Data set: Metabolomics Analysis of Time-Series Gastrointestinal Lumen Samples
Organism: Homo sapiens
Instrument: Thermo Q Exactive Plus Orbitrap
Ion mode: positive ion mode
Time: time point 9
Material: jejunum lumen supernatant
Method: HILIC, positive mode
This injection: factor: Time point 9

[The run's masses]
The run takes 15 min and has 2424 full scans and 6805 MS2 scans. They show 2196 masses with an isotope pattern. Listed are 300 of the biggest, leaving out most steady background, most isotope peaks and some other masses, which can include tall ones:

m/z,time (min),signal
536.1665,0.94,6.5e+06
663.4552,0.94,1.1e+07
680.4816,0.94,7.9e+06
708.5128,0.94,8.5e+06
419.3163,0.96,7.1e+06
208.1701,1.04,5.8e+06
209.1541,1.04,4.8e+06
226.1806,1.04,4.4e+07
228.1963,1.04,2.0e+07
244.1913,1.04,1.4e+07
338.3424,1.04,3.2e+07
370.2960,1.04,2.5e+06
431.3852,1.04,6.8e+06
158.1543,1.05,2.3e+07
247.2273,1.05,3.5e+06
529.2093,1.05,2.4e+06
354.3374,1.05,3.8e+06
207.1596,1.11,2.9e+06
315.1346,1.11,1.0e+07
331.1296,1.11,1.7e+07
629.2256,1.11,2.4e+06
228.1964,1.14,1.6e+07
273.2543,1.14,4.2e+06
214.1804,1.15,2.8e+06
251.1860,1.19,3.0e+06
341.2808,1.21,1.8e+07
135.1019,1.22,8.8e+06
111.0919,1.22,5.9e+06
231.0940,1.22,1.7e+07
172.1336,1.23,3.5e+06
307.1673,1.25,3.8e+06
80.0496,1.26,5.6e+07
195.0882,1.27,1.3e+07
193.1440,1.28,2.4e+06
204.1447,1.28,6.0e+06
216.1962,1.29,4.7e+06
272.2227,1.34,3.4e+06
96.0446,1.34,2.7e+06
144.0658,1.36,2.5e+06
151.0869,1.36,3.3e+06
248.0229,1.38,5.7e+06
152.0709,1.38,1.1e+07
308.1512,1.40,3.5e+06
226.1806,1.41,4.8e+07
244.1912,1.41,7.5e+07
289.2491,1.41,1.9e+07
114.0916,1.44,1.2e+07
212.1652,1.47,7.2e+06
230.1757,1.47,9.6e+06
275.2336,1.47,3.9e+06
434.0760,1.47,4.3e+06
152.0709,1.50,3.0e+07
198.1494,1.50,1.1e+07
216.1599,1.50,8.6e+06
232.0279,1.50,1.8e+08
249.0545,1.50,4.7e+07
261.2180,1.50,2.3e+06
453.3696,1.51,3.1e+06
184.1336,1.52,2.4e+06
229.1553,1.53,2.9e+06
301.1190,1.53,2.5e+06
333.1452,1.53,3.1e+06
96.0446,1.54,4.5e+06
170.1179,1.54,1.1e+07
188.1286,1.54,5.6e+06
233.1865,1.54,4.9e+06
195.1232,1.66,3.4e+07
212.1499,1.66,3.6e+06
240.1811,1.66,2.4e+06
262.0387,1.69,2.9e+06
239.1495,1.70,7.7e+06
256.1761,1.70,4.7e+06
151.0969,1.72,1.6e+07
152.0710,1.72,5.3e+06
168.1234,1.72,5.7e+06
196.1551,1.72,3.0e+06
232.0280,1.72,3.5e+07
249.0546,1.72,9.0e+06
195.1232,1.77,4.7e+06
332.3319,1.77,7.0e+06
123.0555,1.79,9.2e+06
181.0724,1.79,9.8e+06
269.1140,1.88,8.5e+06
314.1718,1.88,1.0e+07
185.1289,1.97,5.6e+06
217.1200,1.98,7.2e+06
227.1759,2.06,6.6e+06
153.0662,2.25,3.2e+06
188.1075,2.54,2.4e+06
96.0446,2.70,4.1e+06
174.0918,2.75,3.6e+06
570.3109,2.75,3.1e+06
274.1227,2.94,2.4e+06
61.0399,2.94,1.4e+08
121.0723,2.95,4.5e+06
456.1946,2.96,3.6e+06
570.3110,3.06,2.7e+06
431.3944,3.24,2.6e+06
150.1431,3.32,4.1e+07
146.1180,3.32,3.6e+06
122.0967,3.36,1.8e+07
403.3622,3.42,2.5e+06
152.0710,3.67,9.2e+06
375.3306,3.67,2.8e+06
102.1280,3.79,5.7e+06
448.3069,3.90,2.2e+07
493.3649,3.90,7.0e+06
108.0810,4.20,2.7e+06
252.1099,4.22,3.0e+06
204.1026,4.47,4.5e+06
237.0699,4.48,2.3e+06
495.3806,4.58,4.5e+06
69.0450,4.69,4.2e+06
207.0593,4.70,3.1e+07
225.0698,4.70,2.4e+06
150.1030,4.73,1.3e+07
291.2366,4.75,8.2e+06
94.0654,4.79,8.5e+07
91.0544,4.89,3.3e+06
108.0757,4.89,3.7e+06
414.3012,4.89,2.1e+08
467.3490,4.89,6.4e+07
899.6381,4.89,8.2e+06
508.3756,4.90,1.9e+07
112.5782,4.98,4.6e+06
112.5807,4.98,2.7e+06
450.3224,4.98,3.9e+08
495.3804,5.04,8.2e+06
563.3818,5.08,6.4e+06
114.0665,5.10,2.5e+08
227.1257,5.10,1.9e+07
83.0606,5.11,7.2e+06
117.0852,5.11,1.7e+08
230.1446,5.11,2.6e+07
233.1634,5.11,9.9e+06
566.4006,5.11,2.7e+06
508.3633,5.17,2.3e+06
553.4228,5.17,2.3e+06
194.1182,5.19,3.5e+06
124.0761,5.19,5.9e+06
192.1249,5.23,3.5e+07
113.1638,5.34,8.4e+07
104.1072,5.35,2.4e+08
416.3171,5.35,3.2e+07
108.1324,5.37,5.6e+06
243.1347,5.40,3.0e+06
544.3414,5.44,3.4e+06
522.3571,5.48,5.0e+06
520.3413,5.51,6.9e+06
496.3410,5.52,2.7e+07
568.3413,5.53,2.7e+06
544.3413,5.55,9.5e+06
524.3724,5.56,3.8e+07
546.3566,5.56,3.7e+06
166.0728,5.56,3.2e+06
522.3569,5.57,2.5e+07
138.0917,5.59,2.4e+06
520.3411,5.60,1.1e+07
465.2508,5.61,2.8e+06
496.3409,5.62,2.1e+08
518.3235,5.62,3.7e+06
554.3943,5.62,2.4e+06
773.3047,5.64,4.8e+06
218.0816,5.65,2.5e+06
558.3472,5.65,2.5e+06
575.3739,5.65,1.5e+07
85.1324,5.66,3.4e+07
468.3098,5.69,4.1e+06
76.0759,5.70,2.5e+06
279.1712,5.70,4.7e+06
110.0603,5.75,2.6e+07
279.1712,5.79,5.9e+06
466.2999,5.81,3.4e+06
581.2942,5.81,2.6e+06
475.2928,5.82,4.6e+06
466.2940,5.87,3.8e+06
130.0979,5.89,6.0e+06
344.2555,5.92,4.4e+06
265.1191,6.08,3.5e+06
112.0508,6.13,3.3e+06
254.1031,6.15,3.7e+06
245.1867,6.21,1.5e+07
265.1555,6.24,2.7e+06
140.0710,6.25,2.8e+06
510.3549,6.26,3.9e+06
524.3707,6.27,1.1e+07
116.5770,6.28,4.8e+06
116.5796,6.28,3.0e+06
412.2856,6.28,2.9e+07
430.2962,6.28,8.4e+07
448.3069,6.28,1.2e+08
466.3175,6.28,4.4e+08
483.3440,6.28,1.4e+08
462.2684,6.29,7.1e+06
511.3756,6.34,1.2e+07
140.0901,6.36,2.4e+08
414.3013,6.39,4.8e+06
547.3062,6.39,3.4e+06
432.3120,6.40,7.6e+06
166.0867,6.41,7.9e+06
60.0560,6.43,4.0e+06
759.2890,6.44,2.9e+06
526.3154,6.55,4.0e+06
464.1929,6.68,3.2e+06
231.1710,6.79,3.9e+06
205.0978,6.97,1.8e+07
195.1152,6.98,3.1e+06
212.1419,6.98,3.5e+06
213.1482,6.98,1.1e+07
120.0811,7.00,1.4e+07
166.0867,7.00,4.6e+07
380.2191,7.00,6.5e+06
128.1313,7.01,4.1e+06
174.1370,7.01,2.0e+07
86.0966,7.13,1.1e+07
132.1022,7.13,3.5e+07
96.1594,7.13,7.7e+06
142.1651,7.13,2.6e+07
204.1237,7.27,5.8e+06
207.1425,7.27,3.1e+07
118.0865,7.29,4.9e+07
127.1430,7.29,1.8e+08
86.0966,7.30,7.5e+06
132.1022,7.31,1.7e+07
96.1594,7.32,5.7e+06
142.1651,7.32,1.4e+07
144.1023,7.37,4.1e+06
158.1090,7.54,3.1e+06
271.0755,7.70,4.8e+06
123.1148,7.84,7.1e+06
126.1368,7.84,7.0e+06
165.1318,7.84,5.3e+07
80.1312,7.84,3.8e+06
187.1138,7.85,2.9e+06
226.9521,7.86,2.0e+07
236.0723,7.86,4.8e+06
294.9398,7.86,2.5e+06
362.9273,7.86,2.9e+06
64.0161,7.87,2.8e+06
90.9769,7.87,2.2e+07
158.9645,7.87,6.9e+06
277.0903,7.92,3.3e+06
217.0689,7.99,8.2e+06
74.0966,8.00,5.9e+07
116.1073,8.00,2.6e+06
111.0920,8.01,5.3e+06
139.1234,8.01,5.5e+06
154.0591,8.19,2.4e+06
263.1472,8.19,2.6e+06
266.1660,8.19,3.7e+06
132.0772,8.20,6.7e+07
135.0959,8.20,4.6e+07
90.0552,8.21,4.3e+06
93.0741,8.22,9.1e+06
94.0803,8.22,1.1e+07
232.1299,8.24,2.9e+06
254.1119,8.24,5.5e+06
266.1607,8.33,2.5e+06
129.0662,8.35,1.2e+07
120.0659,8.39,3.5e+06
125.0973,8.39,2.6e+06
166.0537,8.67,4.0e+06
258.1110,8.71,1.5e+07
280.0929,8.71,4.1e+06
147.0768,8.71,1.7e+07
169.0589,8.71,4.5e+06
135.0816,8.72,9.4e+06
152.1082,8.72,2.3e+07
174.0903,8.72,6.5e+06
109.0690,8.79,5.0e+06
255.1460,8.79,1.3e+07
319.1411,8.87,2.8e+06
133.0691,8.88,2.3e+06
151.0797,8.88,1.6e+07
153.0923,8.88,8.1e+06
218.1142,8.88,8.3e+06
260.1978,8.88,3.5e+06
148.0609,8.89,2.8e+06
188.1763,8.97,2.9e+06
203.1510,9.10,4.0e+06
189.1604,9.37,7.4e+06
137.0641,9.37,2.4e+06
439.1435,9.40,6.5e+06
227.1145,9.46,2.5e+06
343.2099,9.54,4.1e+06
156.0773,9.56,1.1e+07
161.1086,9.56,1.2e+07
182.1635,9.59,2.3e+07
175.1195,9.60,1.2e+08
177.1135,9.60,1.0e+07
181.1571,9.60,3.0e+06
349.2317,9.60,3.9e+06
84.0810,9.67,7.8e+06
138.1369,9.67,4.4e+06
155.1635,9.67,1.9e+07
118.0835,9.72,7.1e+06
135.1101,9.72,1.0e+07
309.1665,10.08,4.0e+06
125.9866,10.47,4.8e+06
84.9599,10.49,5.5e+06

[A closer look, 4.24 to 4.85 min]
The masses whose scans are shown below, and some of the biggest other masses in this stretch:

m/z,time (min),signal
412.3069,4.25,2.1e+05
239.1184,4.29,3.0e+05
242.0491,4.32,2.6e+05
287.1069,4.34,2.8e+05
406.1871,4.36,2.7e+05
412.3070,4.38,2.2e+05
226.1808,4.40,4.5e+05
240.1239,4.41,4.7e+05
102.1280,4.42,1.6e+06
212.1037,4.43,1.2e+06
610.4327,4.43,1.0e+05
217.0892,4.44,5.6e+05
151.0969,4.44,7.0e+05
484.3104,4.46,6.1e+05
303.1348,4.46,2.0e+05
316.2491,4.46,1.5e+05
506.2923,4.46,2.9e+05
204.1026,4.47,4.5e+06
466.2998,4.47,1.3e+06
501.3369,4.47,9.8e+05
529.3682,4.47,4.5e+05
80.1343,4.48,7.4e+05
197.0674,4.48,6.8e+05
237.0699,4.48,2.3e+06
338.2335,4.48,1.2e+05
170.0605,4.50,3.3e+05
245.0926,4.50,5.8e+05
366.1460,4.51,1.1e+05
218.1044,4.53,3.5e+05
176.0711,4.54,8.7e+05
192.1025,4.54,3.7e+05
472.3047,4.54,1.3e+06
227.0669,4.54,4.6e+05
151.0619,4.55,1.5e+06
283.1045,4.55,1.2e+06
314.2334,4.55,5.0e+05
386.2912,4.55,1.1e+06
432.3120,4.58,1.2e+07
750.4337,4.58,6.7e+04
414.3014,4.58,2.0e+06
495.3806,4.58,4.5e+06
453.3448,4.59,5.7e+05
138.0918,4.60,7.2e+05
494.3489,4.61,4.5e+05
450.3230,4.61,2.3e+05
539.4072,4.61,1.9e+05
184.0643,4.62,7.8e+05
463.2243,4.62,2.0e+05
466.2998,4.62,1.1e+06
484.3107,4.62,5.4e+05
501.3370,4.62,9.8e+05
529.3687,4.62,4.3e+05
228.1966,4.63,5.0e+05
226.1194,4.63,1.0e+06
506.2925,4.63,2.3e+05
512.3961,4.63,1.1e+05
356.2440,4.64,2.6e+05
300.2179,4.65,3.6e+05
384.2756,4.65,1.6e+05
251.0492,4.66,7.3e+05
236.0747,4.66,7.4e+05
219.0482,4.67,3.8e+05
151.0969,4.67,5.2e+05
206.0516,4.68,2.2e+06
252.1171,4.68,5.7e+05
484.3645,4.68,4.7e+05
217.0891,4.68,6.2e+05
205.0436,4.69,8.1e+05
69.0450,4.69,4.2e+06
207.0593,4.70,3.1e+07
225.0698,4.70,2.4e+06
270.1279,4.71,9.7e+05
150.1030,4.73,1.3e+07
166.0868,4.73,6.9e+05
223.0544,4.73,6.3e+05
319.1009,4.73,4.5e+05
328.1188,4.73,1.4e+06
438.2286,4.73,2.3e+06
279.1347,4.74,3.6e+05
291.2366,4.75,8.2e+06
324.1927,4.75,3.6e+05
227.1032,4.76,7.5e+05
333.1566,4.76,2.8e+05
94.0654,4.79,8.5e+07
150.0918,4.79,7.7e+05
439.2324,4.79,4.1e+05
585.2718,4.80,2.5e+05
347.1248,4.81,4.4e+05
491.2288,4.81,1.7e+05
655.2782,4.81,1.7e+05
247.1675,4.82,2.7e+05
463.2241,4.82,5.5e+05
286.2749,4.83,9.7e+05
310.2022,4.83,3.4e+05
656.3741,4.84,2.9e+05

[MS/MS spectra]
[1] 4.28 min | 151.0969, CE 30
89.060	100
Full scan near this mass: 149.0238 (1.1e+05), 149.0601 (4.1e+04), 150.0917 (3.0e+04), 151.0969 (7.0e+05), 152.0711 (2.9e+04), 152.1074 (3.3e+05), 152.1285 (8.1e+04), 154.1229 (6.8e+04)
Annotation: Likely Triethylene glycol, OCCOCCOCCO (C6H14O4, [M+H]+).
Structure candidates for C6H14O4 [M+H]+, most likely first:
  Triethylene glycol, OCCOCCOCCO (0.81)
  other (0.19)
Fragment ions:
  89.060 C4H9O2+ (piece *CCOCCO)

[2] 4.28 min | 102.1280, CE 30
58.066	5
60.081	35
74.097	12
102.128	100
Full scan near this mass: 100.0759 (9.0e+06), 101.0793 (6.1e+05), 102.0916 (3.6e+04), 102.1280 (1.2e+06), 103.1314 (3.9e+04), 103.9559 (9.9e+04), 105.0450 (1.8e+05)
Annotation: The ion is C6H16N+.
Fragment ions:
  102.128 precursor
  74.097 C4H12N+ (loss of C2H4)
  60.081 C3H10N+ (loss of C3H6)
  58.066 C3H8N+ (loss of C3H8)

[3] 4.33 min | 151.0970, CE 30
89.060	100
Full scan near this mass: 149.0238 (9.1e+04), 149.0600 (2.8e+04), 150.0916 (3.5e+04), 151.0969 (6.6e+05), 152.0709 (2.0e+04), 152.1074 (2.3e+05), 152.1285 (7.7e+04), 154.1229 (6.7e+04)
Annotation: Likely formula C6H14O4 ([M+H]+, ion C6H15O4+).
Structure candidates for C6H14O4 [M+H]+, most likely first:
  Triethylene glycol, OCCOCCOCCO (0.41)
  other (0.59)
Fragment ions:
  89.060 C4H9O2+ (loss of C2H6O2)

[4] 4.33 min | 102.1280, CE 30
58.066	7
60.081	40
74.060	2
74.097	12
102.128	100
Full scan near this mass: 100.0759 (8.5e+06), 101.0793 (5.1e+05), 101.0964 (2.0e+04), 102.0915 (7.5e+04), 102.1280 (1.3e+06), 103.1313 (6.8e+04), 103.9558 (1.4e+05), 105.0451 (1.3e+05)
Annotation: The ion is C6H16N+.
Fragment ions:
  102.128 precursor
  74.097 C4H12N+ (loss of C2H4)
  60.081 C3H10N+ (loss of C3H6)
  58.066 C3H8N+ (loss of C3H8)

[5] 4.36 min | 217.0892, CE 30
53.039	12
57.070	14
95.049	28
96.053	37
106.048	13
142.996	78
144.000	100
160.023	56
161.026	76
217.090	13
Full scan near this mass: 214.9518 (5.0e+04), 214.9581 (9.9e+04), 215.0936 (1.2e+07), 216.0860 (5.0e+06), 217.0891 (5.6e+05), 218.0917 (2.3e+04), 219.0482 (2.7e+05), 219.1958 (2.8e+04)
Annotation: Likely magnesium adduct ion: MgC4H16N3O4Na+.

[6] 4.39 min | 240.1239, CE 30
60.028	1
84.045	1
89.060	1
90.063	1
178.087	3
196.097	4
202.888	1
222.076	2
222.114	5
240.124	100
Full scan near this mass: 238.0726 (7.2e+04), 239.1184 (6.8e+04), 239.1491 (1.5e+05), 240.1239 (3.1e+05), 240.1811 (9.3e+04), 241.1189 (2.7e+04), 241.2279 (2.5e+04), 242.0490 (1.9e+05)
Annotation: Ion formula probably C12H18NO4+.
Fragment ions:
  240.124 precursor
  222.114 C12H16NO3+ (loss of H2O)
  196.097 C10H14NO3+ (loss of C2H4O)
  178.087 C10H12NO2+ (loss of C2H6O2)
  89.060 C4H9O2+ (loss of C8H9NO2)
  84.045 C4H6NO+ (loss of C8H12O3)

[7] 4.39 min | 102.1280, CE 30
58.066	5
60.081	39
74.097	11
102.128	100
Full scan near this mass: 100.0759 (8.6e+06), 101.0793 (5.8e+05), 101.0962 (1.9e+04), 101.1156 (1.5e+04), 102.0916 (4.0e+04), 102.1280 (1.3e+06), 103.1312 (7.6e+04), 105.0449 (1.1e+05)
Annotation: The ion is C6H16N+.
Fragment ions:
  102.128 precursor
  74.097 C4H12N+ (loss of C2H4)
  60.081 C3H10N+ (loss of C3H6)
  58.066 C3H8N+ (loss of C3H8)

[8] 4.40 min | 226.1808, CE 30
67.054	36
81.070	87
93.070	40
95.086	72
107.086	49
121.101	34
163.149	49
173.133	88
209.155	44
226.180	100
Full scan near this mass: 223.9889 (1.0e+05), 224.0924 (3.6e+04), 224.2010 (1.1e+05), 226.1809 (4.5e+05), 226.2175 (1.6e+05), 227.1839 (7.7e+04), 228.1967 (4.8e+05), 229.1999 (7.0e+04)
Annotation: The ion is C13H24NO2+.
Fragment ions:
  226.180 precursor
  209.155 C13H21O2+ (loss of NH3)
  173.133 C13H17+ (loss of 2 H2O + NH3)
  163.149 C12H19+ (loss of CH5NO2)
  121.101 C9H13+ (loss of C4H11NO2)
  107.086 C8H11+ (loss of C5H13NO2)
  95.086 C7H11+ (loss of C6H13NO2)
  93.070 C7H9+ (loss of C6H15NO2)
  81.070 C6H9+ (loss of C7H15NO2)
  67.054 C5H7+ (loss of C8H17NO2)

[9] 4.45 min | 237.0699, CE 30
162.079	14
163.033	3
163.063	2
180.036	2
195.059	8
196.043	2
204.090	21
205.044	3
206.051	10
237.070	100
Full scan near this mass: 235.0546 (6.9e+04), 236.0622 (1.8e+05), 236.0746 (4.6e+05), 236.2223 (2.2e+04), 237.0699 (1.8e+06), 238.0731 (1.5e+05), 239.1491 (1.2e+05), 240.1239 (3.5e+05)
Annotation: Likely formula C11H12N2O2S ([M+H]+, ion C11H13N2O2S+).
Fragment ions:
  237.070 precursor
  206.051 C10H10N2OS+•
  205.044 C10H9N2OS+ (loss of CH4O)
  204.090 C11H12N2O2+•
  196.043 C9H10NO2S+ (loss of C2H3N)
  195.059 C9H11N2OS+ (loss of C2H2O)
  163.033 C8H7N2S+ (loss of C3H6O2)
  162.079 C9H10N2O+•

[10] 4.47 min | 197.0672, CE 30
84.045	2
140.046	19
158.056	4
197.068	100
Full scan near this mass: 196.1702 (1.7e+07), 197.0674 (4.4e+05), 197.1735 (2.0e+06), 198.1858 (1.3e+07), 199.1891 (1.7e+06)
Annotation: Likely formula C7H8N4O3 ([M+H]+, ion C7H9N4O3+).
Structure candidates for C7H8N4O3 [M+H]+, most likely first:
  1,7-dimethyluric acid, Cn1c(=O)[nH]c2[nH]c(=O)n(C)c2c1=O (0.16)
  other (0.84)
Fragment ions:
  197.068 precursor
  158.056 C5H8N3O3+ (loss of C2HN)
  140.046 C5H6N3O2+ (loss of C2H3NO)
  84.045 C4H6NO+ (loss of C3H3N3O2)

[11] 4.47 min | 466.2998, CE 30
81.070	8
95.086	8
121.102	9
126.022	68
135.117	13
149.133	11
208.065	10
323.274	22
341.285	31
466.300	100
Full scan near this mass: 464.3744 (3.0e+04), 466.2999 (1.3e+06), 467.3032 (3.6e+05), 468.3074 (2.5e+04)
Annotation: The ion is C26H44NO4S+.
Fragment ions:
  466.300 precursor
  341.285 C24H37O+ (loss of C2H7NO3S)
  323.274 C24H35+
  208.065 C7H14NO4S+
  149.133 C11H17+
  135.117 C10H15+
  126.022 C2H8NO3S+
  121.102 C9H13+
  95.086 C7H11+
  81.070 C6H9+

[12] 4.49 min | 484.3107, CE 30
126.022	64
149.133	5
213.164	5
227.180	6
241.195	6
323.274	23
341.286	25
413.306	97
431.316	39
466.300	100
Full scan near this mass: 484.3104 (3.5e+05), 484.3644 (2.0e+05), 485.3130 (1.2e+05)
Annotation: Taurolithocholic acid, CC(CCC(=O)NCCS(=O)(=O)O)C1CCC2C3CCC4CC(O)CCC4(C)C3CCC12C or a close isomer (C26H45NO5S, [M+H]+). Class: Steroids and steroid derivatives.
Structure candidates for C26H45NO5S [M+H]+, most likely first:
  Taurolithocholic acid, CC(CCC(=O)NCCS(=O)(=O)O)C1CCC2C3CCC4CC(O)CCC4(C)C3CCC12C (0.28)
  CC(CCC(=O)NCCS(=O)(=O)O)C1CCC2C3CCC4CC(O)CCC4(C)C3CC(C)C12 (0.04)
  other (0.68)
Fragment ions:
  466.300 C26H44NO4S+ (loss of H2O)
  341.286 C24H37O+
  323.274 C24H35+
  241.195 C18H25+
  227.180 C17H23+
  213.164 C16H21+
  149.133 C11H17+
  126.022 C2H8NO3S+

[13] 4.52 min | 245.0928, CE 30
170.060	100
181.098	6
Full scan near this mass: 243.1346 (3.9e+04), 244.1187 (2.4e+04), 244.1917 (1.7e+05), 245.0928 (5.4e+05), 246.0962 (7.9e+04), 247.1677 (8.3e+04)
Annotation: Likely formula C13H12N2O3 ([M+H]+, ion C13H13N2O3+). Class: Carboxylic acids and derivatives.
Structure candidates for C13H12N2O3 [M+H]+, most likely first:
  Indolyl-3-acryloylglycine, O=C(O)CNC(=O)C=Cc1c[nH]c2ccccc12 (0.16)
  2-[3-(1H-indol-2-yl)prop-2-enoylamino]acetic acid, O=C(O)CNC(=O)C=Cc1cc2ccccc2[nH]1 (0.15)
  2-[(4-pyrrol-1-ylbenzoyl)amino]acetic acid, O=C(O)CNC(=O)c1ccc(-n2cccc2)cc1 (0.03)
  other (0.66)
Fragment ions:
  170.060 C11H8NO+ (loss of C2H5NO2)

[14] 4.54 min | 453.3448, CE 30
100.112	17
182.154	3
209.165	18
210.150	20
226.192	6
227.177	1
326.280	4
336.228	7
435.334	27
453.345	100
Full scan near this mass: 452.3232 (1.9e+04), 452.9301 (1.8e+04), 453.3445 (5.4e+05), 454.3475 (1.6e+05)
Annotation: The ion is C24H45N4O4+. Class: Lactams.
Fragment ions:
  453.345 precursor
  435.334 C24H43N4O3+ (loss of H2O)
  336.228 C18H30N3O3+ (loss of C6H15NO)
  326.280 C18H36N3O2+ (loss of C6H9NO2)
  226.192 C12H24N3O+
  210.150 C12H20NO2+
  209.165 C12H21N2O+
  182.154 C11H20NO+
  100.112 C6H14N+

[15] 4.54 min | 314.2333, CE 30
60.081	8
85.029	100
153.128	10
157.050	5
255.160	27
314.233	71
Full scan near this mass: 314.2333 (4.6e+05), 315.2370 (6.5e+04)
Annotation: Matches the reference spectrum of CAR 10:1: C17H32NO4, ion [M]+.
Fragment ions:
  314.233 precursor
  255.160 C14H23O4+ (loss of C3H9N)
  153.128 C10H17O+ (loss of C7H15NO3)
  85.029 C4H5O2+
  60.081 C3H10N+

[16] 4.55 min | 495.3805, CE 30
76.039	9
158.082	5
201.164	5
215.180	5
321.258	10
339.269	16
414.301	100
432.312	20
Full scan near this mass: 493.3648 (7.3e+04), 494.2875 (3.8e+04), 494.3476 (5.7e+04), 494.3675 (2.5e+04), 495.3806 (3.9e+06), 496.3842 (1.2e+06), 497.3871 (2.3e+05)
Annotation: Likely formula C28H47NO5 ([M+NH4]+, ion C28H51N2O5+).
Structure candidates for C28H47NO5 [M+NH4]+, most likely first:
  CCOC(=O)CNC(=O)CCC(C)C1CCC2C3CCC4CC(O)CCC4(C)C3CC(O)C12C (0.06)
  CCOC(=O)CNC(=O)CCC(C)C1CCC2C3C(O)CC4CC(O)CCC4(C)C3CCC12C (0.06)
  CCOC1CCC2(C)C(C1)CC(O)C1C2CCC2(C)C(C(C)CCC(=O)NCC(=O)O)CCC12 (in silico) (0.03)
  other (0.85)
Fragment ions:
  432.312 C26H42NO4+
  414.301 C26H40NO3+
  215.180 C16H23+
  201.164 C15H21+
  158.082 C7H12NO3+
  76.039 C2H6NO2+

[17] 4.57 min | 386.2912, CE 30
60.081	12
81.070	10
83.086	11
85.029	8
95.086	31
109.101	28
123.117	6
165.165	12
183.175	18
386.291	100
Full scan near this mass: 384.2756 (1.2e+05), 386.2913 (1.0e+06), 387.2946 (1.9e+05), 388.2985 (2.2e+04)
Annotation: Likely formula C21H39NO5 ([M+H]+, ion C21H40NO5+).
Fragment ions:
  386.291 precursor
  183.175 C12H23O+
  165.165 C12H21+
  123.117 C9H15+
  109.101 C8H13+
  95.086 C7H11+
  85.029 C4H5O2+
  83.086 C6H11+
  81.070 C6H9+
  60.081 C3H10N+

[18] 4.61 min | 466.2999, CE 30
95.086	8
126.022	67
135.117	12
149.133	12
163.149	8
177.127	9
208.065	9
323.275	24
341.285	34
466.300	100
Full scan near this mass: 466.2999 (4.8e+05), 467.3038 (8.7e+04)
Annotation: The ion is C26H44NO4S+.
Fragment ions:
  466.300 precursor
  341.285 C24H37O+ (loss of C2H7NO3S)
  323.275 C24H35+
  208.065 C7H14NO4S+
  177.127 C12H17O+
  163.149 C12H19+
  149.133 C11H17+
  135.117 C10H15+
  126.022 C2H8NO3S+
  95.086 C7H11+

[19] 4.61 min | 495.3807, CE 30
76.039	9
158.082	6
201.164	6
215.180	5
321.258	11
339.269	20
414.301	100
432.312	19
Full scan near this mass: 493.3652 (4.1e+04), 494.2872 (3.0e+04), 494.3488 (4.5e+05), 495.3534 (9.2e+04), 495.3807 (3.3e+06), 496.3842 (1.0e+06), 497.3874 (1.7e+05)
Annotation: Likely formula C28H47NO5 ([M+NH4]+, ion C28H51N2O5+). Class: Steroids and steroid derivatives.
Structure candidates for C28H47NO5 [M+NH4]+, most likely first:
  CCOC(=O)CNC(=O)CCC(C)C1CCC2C3CCC4CC(O)CCC4(C)C3CC(O)C12C (0.06)
  CCOC(=O)CNC(=O)CCC(C)C1CCC2C3C(O)CC4CC(O)CCC4(C)C3CCC12C (0.06)
  CCOC1CCC2(C)C(C1)CC(O)C1C2CCC2(C)C(C(C)CCC(=O)NCC(=O)O)CCC12 (in silico) (0.03)
  other (0.85)
Fragment ions:
  432.312 C26H42NO4+
  414.301 C26H40NO3+
  215.180 C16H23+
  201.164 C15H21+
  158.082 C7H12NO3+
  76.039 C2H6NO2+

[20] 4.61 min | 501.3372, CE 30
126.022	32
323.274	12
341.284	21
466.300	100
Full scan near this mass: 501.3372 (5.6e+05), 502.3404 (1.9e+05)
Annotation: Tentatively Taurolithocholic acid, CC(CCC(=O)NCCS(=O)(=O)O)C1CCC2C3CCC4CC(O)CCC4(C)C3CCC12C (C26H45NO5S, [M+NH4]+).
Structure candidates for C26H45NO5S [M+NH4]+, most likely first:
  Taurolithocholic acid, CC(CCC(=O)NCCS(=O)(=O)O)C1CCC2C3CCC4CC(O)CCC4(C)C3CCC12C (0.59)
  other (0.41)
Fragment ions:
  466.300 C26H44NO4S+ (loss of H2O + NH3)
  341.284 C24H37O+
  323.274 C24H35+
  126.022 C2H8NO3S+

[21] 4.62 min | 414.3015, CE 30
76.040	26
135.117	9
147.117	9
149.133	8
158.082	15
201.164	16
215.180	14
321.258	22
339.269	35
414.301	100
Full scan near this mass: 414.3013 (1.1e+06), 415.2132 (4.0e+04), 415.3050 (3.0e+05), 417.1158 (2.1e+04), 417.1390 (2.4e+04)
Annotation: Comes out with scan 16, whose fragments include this mass, so it may be a piece broken off in the ion source. From this scan alone: The ion is C26H40NO3+.
Fragment ions:
  414.301 precursor
  339.269 C24H35O+ (loss of C2H5NO2)
  321.258 C24H33+ (loss of C2H7NO3)
  215.180 C16H23+ (loss of C10H17NO3)
  201.164 C15H21+
  158.082 C7H12NO3+
  149.133 C11H17+
  147.117 C11H15+
  135.117 C10H15+
  76.040 C2H6NO2+

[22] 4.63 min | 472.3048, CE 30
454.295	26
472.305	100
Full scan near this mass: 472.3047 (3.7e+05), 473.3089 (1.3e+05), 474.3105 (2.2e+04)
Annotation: Ion formula probably C26H43NNaO5+.
Fragment ions:
  472.305 precursor
  454.295 C26H41NNaO4+ (loss of H2O)

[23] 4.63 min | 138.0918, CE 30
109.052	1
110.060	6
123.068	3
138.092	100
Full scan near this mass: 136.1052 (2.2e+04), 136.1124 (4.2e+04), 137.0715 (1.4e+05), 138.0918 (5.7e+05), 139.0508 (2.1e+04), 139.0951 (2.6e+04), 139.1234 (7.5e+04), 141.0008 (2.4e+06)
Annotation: Likely formula C8H11NO ([M+H]+, ion C8H12NO+).
Structure candidates, most likely first:
  p-phenetidine, CCOc1ccc(N)cc1 as [M+H]+ (0.12)
  o-phenetidine, CCOc1ccccc1N as [M+H]+ (0.07)
  3-ethoxy-1-methylpyridin-1-ium, CCOc1ccc[n+](C)c1 as [M]+ (0.03)
  other (0.78)
Fragment ions:
  138.092 precursor
  123.068 C7H9NO+•
  110.060 C6H8NO+ (loss of C2H4)
  109.052 C6H7NO+•

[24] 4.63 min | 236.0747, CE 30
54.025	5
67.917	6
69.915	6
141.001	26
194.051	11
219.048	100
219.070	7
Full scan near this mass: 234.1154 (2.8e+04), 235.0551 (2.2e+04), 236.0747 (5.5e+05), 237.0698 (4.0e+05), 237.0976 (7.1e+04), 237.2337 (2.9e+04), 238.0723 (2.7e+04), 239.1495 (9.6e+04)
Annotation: [M+NH4]+ of C12H10O2S; probably Diphenylsulfone, O=S(=O)(c1ccccc1)c1ccccc1 or a near isomer.
Structure candidates for C12H10O2S [M+NH4]+, most likely first:
  Diphenylsulfone, O=S(=O)(c1ccccc1)c1ccccc1 (0.38)
  other (0.62)
Fragment ions:
  219.048 C12H11O2S+ (loss of NH3)
  141.001 C6H5O2S+ (loss of C6H9N)

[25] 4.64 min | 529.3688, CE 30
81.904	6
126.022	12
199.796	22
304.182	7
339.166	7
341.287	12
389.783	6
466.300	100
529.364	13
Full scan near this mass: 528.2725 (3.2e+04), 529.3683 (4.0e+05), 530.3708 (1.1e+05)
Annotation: Likely formula C28H49NO5S ([M+NH4]+, ion C28H53N2O5S+).
Structure candidates for C28H49NO5S [M+NH4]+, most likely first:
  CCOC1CCC2(C)C(CCC3C2CCC2(C)C(C(C)CCC(=O)NCCS(=O)(=O)O)CCC32)C1 (in silico) (0.22)
  other (0.78)
Fragment ions:
  529.364 precursor
  466.300 C26H44NO4S+
  341.287 C21H41OS+ (loss of C7H12N2O4)
  126.022 C2H8NO3S+

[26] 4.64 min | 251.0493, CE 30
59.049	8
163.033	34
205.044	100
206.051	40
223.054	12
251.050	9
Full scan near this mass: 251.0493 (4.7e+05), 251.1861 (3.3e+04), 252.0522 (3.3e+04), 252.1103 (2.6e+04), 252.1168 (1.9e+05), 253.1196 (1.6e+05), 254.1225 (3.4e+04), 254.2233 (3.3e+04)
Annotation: Likely formula C11H10N2O3S ([M+H]+, ion C11H11N2O3S+).
Fragment ions:
  251.050 precursor
  223.054 C10H11N2O2S+ (loss of CO)
  206.051 C10H10N2OS+•
  205.044 C10H9N2OS+ (loss of CH2O2)
  163.033 C8H7N2S+ (loss of C3H4O3)
  59.049 C3H7O+ (loss of C8H4N2O2S)

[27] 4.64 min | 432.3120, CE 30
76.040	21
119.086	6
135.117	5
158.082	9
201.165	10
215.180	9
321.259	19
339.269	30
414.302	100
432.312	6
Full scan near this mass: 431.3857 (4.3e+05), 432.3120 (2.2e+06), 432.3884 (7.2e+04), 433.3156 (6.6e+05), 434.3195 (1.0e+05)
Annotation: The ion is C26H42NO4+.
Fragment ions:
  432.312 precursor
  414.302 C26H40NO3+ (loss of H2O)
  339.269 C24H35O+ (loss of C2H7NO3)
  321.259 C24H33+
  215.180 C16H23+
  201.165 C15H21+
  158.082 C7H12NO3+
  135.117 C10H15+
  119.086 C9H11+
  76.040 C2H6NO2+

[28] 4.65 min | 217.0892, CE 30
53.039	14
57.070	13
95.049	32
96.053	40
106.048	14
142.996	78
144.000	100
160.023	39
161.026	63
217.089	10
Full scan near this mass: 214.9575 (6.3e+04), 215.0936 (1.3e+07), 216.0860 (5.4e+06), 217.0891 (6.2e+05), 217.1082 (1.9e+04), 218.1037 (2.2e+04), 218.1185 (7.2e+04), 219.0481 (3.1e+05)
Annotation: Likely magnesium adduct ion: MgC4H16N3O4Na+.

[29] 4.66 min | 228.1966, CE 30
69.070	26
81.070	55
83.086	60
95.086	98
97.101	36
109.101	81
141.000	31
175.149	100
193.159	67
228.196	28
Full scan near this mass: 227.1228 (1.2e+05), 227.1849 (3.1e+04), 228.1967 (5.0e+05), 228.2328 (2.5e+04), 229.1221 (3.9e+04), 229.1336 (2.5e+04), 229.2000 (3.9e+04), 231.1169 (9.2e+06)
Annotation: The ion is C13H26NO2+.
Fragment ions:
  228.196 precursor
  193.159 C13H21O+ (loss of H2O + NH3)
  175.149 C13H19+ (loss of 2 H2O + NH3)
  109.101 C8H13+ (loss of C5H13NO2)
  97.101 C7H13+ (loss of C6H13NO2)
  95.086 C7H11+ (loss of C6H15NO2)
  83.086 C6H11+ (loss of C7H15NO2)
  81.070 C6H9+ (loss of C7H17NO2)
  69.070 C5H9+ (loss of C8H17NO2)

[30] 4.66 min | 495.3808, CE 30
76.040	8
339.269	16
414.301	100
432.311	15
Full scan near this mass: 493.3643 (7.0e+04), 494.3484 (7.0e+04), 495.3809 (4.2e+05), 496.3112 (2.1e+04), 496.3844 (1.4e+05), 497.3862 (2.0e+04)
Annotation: Likely formula C28H47NO5 ([M+NH4]+, ion C28H51N2O5+).
Structure candidates for C28H47NO5 [M+NH4]+, most likely first:
  CCOC(=O)CNC(=O)CCC(C)C1CCC2C3CCC4CC(O)CCC4(C)C3CC(O)C12C (0.06)
  CCOC(=O)CNC(=O)CCC(C)C1CCC2C3C(O)CC4CC(O)CCC4(C)C3CCC12C (0.06)
  CCOC1CCC2(C)C(C1)CC(O)C1C2CCC2(C)C(C(C)CCC(=O)NCC(=O)O)CCC12 (in silico) (0.03)
  other (0.85)
Fragment ions:
  432.311 C26H42NO4+
  414.301 C26H40NO3+
  76.040 C2H6NO2+

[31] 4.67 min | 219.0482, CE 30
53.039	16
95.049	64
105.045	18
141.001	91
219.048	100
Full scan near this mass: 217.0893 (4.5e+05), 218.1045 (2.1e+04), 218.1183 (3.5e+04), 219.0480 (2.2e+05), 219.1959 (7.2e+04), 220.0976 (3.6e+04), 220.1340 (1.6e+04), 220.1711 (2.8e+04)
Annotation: Likely formula C12H10O2S ([M+H]+, ion C12H11O2S+). Class: Benzene and substituted derivatives.
Structure candidates for C12H10O2S [M+H]+, most likely first:
  Diphenylsulfone, O=S(=O)(c1ccccc1)c1ccccc1 (0.45)
  other (0.55)
Fragment ions:
  219.048 precursor
  141.001 C6H5O2S+ (loss of C6H6)
  95.049 C6H7O+ (loss of C6H4OS)
  53.039 C4H5+ (loss of C8H6O2S)

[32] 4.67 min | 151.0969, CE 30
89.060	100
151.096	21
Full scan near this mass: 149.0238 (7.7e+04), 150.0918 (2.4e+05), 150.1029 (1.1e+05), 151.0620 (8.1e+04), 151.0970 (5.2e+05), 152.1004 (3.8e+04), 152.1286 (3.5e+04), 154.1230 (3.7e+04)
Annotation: Likely formula C6H14O4 ([M+H]+, ion C6H15O4+).
Structure candidates for C6H14O4 [M+H]+, most likely first:
  Triethylene glycol, OCCOCCOCCO (0.41)
  other (0.59)
Fragment ions:
  151.096 precursor
  89.060 C4H9O2+ (loss of C2H6O2)

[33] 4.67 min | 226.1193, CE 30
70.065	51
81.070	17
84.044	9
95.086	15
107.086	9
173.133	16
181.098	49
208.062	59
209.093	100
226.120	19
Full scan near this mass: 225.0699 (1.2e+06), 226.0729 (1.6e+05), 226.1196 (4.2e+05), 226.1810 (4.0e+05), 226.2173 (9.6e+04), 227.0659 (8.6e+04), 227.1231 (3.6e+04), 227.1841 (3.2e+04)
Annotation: Likely formula C10H15N3O3 ([M+H]+, ion C10H16N3O3+). Class: Carboxylic acids and derivatives. The spectrum may be mixed.
Structure candidates for C10H15N3O3 [M+H]+, most likely first:
  5-oxo-N-(pyrrolidine-2-carbonyl)pyrrolidine-2-carboxamide, O=C1CCC(C(=O)NC(=O)C2CCCN2)N1 (0.09)
  NC(=O)C1CCCN1C(=O)C1CCC(=O)N1 (0.05)
  NC(=O)CCC1NC(=O)C2CCCN2C1=O (in silico) (0.04)
  other (0.82)
Fragment ions:
  226.120 precursor
  209.093 C10H13N2O3+ (loss of NH3)
  181.098 C9H13N2O2+ (loss of CH3NO)
  107.086 C8H11+ (loss of C2H5N3O3)
  95.086 C7H11+ (loss of C3H5N3O3)
  84.044 C4H6NO+ (loss of C6H10N2O2)
  81.070 C6H9+ (loss of C4H7N3O3)
  70.065 C4H8N+ (loss of C6H8N2O3)

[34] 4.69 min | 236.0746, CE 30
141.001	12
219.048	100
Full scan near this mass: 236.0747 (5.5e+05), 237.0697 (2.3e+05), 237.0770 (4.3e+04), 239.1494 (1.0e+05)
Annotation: [M+NH4]+ of C12H10O2S: Diphenylsulfone, O=S(=O)(c1ccccc1)c1ccccc1.
Structure candidates for C12H10O2S [M+NH4]+, most likely first:
  Diphenylsulfone, O=S(=O)(c1ccccc1)c1ccccc1 (0.95)
  other (0.05)
Fragment ions:
  219.048 C12H11O2S+ (loss of NH3)
  141.001 C6H5O2S+ (piece *S(=O)(=O)c1ccccc1)

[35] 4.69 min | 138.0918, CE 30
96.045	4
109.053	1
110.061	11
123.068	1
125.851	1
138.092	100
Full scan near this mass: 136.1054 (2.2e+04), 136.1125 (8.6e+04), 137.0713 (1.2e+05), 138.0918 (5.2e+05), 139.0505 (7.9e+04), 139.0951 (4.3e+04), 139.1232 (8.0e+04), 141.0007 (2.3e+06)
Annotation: Likely formula C8H11NO ([M+H]+, ion C8H12NO+).
Fragment ions:
  138.092 precursor
  123.068 C7H9NO+•
  110.061 C6H8NO+ (loss of C2H4)
  109.053 C6H7NO+•
  96.045 C5H6NO+ (loss of C3H6)

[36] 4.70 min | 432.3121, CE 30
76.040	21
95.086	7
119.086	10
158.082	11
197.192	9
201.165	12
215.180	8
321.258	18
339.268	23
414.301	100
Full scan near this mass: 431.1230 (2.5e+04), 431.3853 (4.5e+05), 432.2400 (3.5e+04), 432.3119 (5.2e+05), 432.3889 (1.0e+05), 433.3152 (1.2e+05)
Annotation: The ion is C26H42NO4+.
Fragment ions:
  414.301 C26H40NO3+ (loss of H2O)
  339.268 C24H35O+ (loss of C2H7NO3)
  321.258 C24H33+
  215.180 C16H23+
  201.165 C15H21+
  158.082 C7H12NO3+
  119.086 C9H11+
  95.086 C7H11+
  76.040 C2H6NO2+

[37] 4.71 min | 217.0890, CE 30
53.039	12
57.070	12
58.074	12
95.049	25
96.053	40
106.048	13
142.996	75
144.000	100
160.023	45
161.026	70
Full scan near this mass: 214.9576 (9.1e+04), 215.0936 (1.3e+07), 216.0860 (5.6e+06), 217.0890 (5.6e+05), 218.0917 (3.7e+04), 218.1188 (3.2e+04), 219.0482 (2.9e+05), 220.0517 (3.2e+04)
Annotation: Likely magnesium adduct ion: MgC4H16N3O4Na+.

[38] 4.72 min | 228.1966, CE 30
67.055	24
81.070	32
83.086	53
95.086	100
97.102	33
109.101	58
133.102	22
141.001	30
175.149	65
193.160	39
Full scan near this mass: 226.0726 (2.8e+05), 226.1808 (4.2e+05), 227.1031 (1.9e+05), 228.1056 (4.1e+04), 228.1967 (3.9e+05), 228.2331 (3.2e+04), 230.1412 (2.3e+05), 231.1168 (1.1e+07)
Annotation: The ion is C13H26NO2+.
Fragment ions:
  193.160 C13H21O+ (loss of H2O + NH3)
  175.149 C13H19+ (loss of 2 H2O + NH3)
  133.102 C10H13+
  109.101 C8H13+ (loss of C5H13NO2)
  97.102 C7H13+ (loss of C6H13NO2)
  95.086 C7H11+ (loss of C6H15NO2)
  83.086 C6H11+ (loss of C7H15NO2)
  81.070 C6H9+ (loss of C7H17NO2)
  67.055 C5H7+ (loss of C8H19NO2)

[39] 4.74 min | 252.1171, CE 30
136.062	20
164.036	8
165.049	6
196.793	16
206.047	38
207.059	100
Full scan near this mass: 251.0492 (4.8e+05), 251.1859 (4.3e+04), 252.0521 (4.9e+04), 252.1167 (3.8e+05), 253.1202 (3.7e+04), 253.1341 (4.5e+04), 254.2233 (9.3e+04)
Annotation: Losses from the precursor: C2H7N to 207.059.

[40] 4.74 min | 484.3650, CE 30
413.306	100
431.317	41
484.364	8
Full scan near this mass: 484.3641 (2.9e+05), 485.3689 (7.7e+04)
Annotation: Likely formula C27H46O6 ([M+NH4]+, ion C27H50NO6+).
Structure candidates for C27H46O6 [M+NH4]+, most likely first:
  CC(CCC(O)C(C)C(=O)O)C1CCC2C3C(O)CC4CC(O)CCC4(C)C3CC(O)C12C (0.24)
  CC(CCCC(CO)C(=O)O)C1CCC2C3C(O)CC4CC(O)CCC4(C)C3CC(O)C12C (0.13)
  CC(CC(O)CC(C)C1CCC2C3C(O)CC4CC(O)CCC4(C)C3CC(O)C12C)C(=O)O (0.04)
  CC(CCCC(C)C1CCC2C3C(O)CC4CC(O)C(O)CC4(C)C3CC(O)C12C)C(=O)O (0.03)
  other (0.56)
Fragment ions:
  484.364 precursor
  431.317 C27H43O4+ (loss of 2 H2O + NH3)
  413.306 C27H41O3+

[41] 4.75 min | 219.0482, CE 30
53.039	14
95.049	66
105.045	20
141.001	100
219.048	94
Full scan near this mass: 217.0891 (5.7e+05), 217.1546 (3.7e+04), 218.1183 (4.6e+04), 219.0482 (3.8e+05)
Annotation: Likely formula C12H10O2S ([M+H]+, ion C12H11O2S+).
Structure candidates for C12H10O2S [M+H]+, most likely first:
  Diphenylsulfone, O=S(=O)(c1ccccc1)c1ccccc1 (0.45)
  other (0.55)
Fragment ions:
  219.048 precursor
  141.001 C6H5O2S+ (loss of C6H6)
  95.049 C6H7O+ (loss of C6H4OS)
  53.039 C4H5+ (loss of C8H6O2S)

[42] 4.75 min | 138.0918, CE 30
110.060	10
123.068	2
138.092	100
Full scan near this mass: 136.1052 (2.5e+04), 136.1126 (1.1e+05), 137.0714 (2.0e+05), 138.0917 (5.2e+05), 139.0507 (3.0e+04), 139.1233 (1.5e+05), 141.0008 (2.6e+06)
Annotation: Likely formula C8H11NO ([M+H]+, ion C8H12NO+).
Structure candidates for C8H11NO [M+H]+, most likely first:
  p-phenetidine, CCOc1ccc(N)cc1 (0.10)
  o-phenetidine, CCOc1ccccc1N (0.09)
  3-ethoxyaniline, CCOc1cccc(N)c1 (0.03)
  other (0.78)
Fragment ions:
  138.092 precursor
  123.068 C7H9NO+•
  110.060 C6H8NO+ (loss of C2H4)

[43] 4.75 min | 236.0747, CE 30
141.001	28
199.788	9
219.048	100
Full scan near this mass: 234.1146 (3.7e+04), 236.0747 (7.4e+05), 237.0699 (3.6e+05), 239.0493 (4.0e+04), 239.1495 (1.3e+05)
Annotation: The ion is C12H14NO2S+.
Fragment ions:
  219.048 C12H11O2S+ (loss of NH3)
  141.001 C6H5O2S+ (loss of C6H9N)

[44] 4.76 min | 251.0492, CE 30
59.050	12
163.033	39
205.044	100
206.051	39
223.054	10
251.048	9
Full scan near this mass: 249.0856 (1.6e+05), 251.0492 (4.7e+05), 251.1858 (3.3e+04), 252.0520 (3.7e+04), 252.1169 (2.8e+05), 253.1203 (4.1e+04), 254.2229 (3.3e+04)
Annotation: Likely formula C11H10N2O3S ([M+H]+, ion C11H11N2O3S+).
Fragment ions:
  251.048 precursor
  223.054 C10H11N2O2S+ (loss of CO)
  206.051 C10H10N2OS+•
  205.044 C10H9N2OS+ (loss of CH2O2)
  163.033 C8H7N2S+ (loss of C3H4O3)
  59.050 C3H7O+ (loss of C8H4N2O2S)

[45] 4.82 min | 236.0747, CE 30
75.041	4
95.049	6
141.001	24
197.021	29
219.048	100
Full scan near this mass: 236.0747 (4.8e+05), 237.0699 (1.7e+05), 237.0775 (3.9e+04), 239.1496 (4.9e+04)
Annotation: Ion formula probably C12H14NO2S+.
Fragment ions:
  219.048 C12H11O2S+ (loss of NH3)
  141.001 C6H5O2S+ (loss of C6H9N)
  95.049 C6H7O+ (loss of C6H7NOS)

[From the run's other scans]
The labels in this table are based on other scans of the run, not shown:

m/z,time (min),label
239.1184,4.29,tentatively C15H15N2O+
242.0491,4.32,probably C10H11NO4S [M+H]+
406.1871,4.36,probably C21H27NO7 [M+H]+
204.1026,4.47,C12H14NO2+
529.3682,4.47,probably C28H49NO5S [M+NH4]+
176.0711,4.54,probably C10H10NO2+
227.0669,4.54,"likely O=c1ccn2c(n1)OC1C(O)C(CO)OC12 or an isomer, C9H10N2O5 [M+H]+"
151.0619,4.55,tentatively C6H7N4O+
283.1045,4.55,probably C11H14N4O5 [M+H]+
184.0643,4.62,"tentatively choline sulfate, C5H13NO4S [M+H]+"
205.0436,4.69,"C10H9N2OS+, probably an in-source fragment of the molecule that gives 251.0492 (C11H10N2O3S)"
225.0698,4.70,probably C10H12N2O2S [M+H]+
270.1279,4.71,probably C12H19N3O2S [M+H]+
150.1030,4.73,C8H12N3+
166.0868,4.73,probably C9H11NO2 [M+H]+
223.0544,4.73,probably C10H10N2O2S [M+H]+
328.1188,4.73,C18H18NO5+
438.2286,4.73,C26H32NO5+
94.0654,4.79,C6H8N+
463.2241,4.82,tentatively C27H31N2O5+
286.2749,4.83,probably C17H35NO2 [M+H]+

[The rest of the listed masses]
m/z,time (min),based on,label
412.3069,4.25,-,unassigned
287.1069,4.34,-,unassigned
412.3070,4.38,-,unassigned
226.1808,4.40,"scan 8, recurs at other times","C13H24NO2+ (perhaps background, or a peak's tail)"
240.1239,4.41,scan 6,tentatively C12H18NO4+
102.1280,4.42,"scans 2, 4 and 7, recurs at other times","C6H16N+ (perhaps background, or a peak's tail)"
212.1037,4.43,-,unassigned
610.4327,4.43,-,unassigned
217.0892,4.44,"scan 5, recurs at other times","probably a magnesium adduct ion (perhaps background, or a peak's tail)"
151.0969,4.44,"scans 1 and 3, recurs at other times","likely Triethylene glycol, C6H14O4 [M+H]+, usually a lab contaminant (perhaps background, or a peak's tail)"
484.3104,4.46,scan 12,"Taurolithocholic acid or an isomer, C26H45NO5S [M+H]+"
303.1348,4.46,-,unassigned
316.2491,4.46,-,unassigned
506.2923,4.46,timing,probably [M+Na]+ of the molecule that gives 484.3104 (Taurolithocholic acid or an isomer)
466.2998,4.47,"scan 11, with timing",probably [M+H-H2O]+ of the molecule that gives 484.3104 (Taurolithocholic acid or an isomer)
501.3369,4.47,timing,probably [M+NH4]+ of the molecule that gives 484.3104 (Taurolithocholic acid or an isomer)
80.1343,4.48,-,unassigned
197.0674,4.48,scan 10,probably C7H8N4O3 [M+H]+
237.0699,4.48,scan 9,probably C11H12N2O2S [M+H]+
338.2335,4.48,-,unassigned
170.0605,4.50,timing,probably an in-source fragment of the molecule that gives 245.0926 (C13H12N2O3)
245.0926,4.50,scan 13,probably C13H12N2O3 [M+H]+
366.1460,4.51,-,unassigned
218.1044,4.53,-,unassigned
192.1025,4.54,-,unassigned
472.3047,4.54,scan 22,tentatively C26H43NNaO5+
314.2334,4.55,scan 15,"putatively CAR 10:1, C17H32NO4 [M]+"
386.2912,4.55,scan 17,probably C21H39NO5 [M+H]+
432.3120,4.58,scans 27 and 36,C26H42NO4+
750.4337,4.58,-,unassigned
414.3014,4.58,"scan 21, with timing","C26H40NO3+, probably an in-source fragment of the molecule that gives 495.3806 (C28H47NO5)"
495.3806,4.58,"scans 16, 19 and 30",probably C28H47NO5 [M+NH4]+
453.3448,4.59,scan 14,C24H45N4O4+
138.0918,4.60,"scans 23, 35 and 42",probably C8H11NO [M+H]+
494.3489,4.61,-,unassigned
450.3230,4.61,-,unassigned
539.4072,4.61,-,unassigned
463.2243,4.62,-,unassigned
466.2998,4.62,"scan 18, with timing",probably [M+H-H2O]+ of the molecule that gives 501.3370 (tentatively Taurolithocholic acid)
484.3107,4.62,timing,probably [M+H]+ of the molecule that gives 501.3370 (tentatively Taurolithocholic acid)
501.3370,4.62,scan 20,"tentatively Taurolithocholic acid, C26H45NO5S [M+NH4]+"
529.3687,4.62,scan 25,probably C28H49NO5S [M+NH4]+
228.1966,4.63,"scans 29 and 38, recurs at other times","C13H26NO2+ (perhaps background, or a peak's tail)"
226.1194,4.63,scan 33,probably C10H15N3O3 [M+H]+ (the spectrum may be mixed)
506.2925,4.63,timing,probably [M+Na]+ of the molecule that gives 501.3370 (tentatively Taurolithocholic acid)
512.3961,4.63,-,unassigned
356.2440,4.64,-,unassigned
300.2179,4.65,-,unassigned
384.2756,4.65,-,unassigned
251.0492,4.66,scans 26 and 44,probably C11H10N2O3S [M+H]+
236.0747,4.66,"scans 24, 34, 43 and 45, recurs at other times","likely Diphenylsulfone or an isomer, C12H10O2S [M+NH4]+, usually a lab contaminant (perhaps background, or a peak's tail)"
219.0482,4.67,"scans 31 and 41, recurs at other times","probably C12H10O2S [M+H]+ (perhaps background, or a peak's tail)"
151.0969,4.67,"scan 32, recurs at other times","probably C6H14O4 [M+H]+ (perhaps background, or a peak's tail)"
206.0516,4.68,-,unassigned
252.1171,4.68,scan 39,unassigned
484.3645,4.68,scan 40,probably C27H46O6 [M+NH4]+
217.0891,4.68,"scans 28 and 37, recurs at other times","probably a magnesium adduct ion (perhaps background, or a peak's tail)"
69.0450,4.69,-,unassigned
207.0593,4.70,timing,probably [M+H-H2O]+ of the molecule that gives 225.0698 (C10H12N2O2S)
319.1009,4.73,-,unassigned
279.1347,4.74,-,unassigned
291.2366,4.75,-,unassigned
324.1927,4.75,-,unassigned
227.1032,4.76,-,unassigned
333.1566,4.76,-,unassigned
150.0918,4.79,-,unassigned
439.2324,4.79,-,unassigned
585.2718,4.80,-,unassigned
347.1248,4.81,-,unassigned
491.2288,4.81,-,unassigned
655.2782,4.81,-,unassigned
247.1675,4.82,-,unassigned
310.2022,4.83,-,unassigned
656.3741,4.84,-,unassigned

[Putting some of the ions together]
- At 4.46 min, 4 masses probably come from one molecule, Taurolithocholic acid or an isomer (C26H45NO5S): 484.3104 [M+H]+, 506.2923 [M+Na]+, 501.3369 [M+NH4]+ and 466.2998 [M+H-H2O]+.
- At 4.50 min, 2 masses probably come from one molecule, C13H12N2O3: 245.0926 [M+H]+ and 170.0605 fragment.
- At 4.58 min, 2 masses probably come from one molecule, C28H47NO5: 495.3806 [M+NH4]+ and 414.3014 fragment.
- At 4.62 min, 4 masses probably come from one molecule, tentatively Taurolithocholic acid (C26H45NO5S): 501.3370 [M+NH4]+, 484.3107 [M+H]+, 506.2925 [M+Na]+ and 466.2998 [M+H-H2O]+.
- At 4.66 min, 2 masses probably come from one molecule, C11H10N2O3S: 251.0492 [M+H]+ and 205.0436 fragment.
- At 4.70 min, 2 masses probably come from one molecule, C10H12N2O2S: 225.0698 [M+H]+ and 207.0593 [M+H-H2O]+.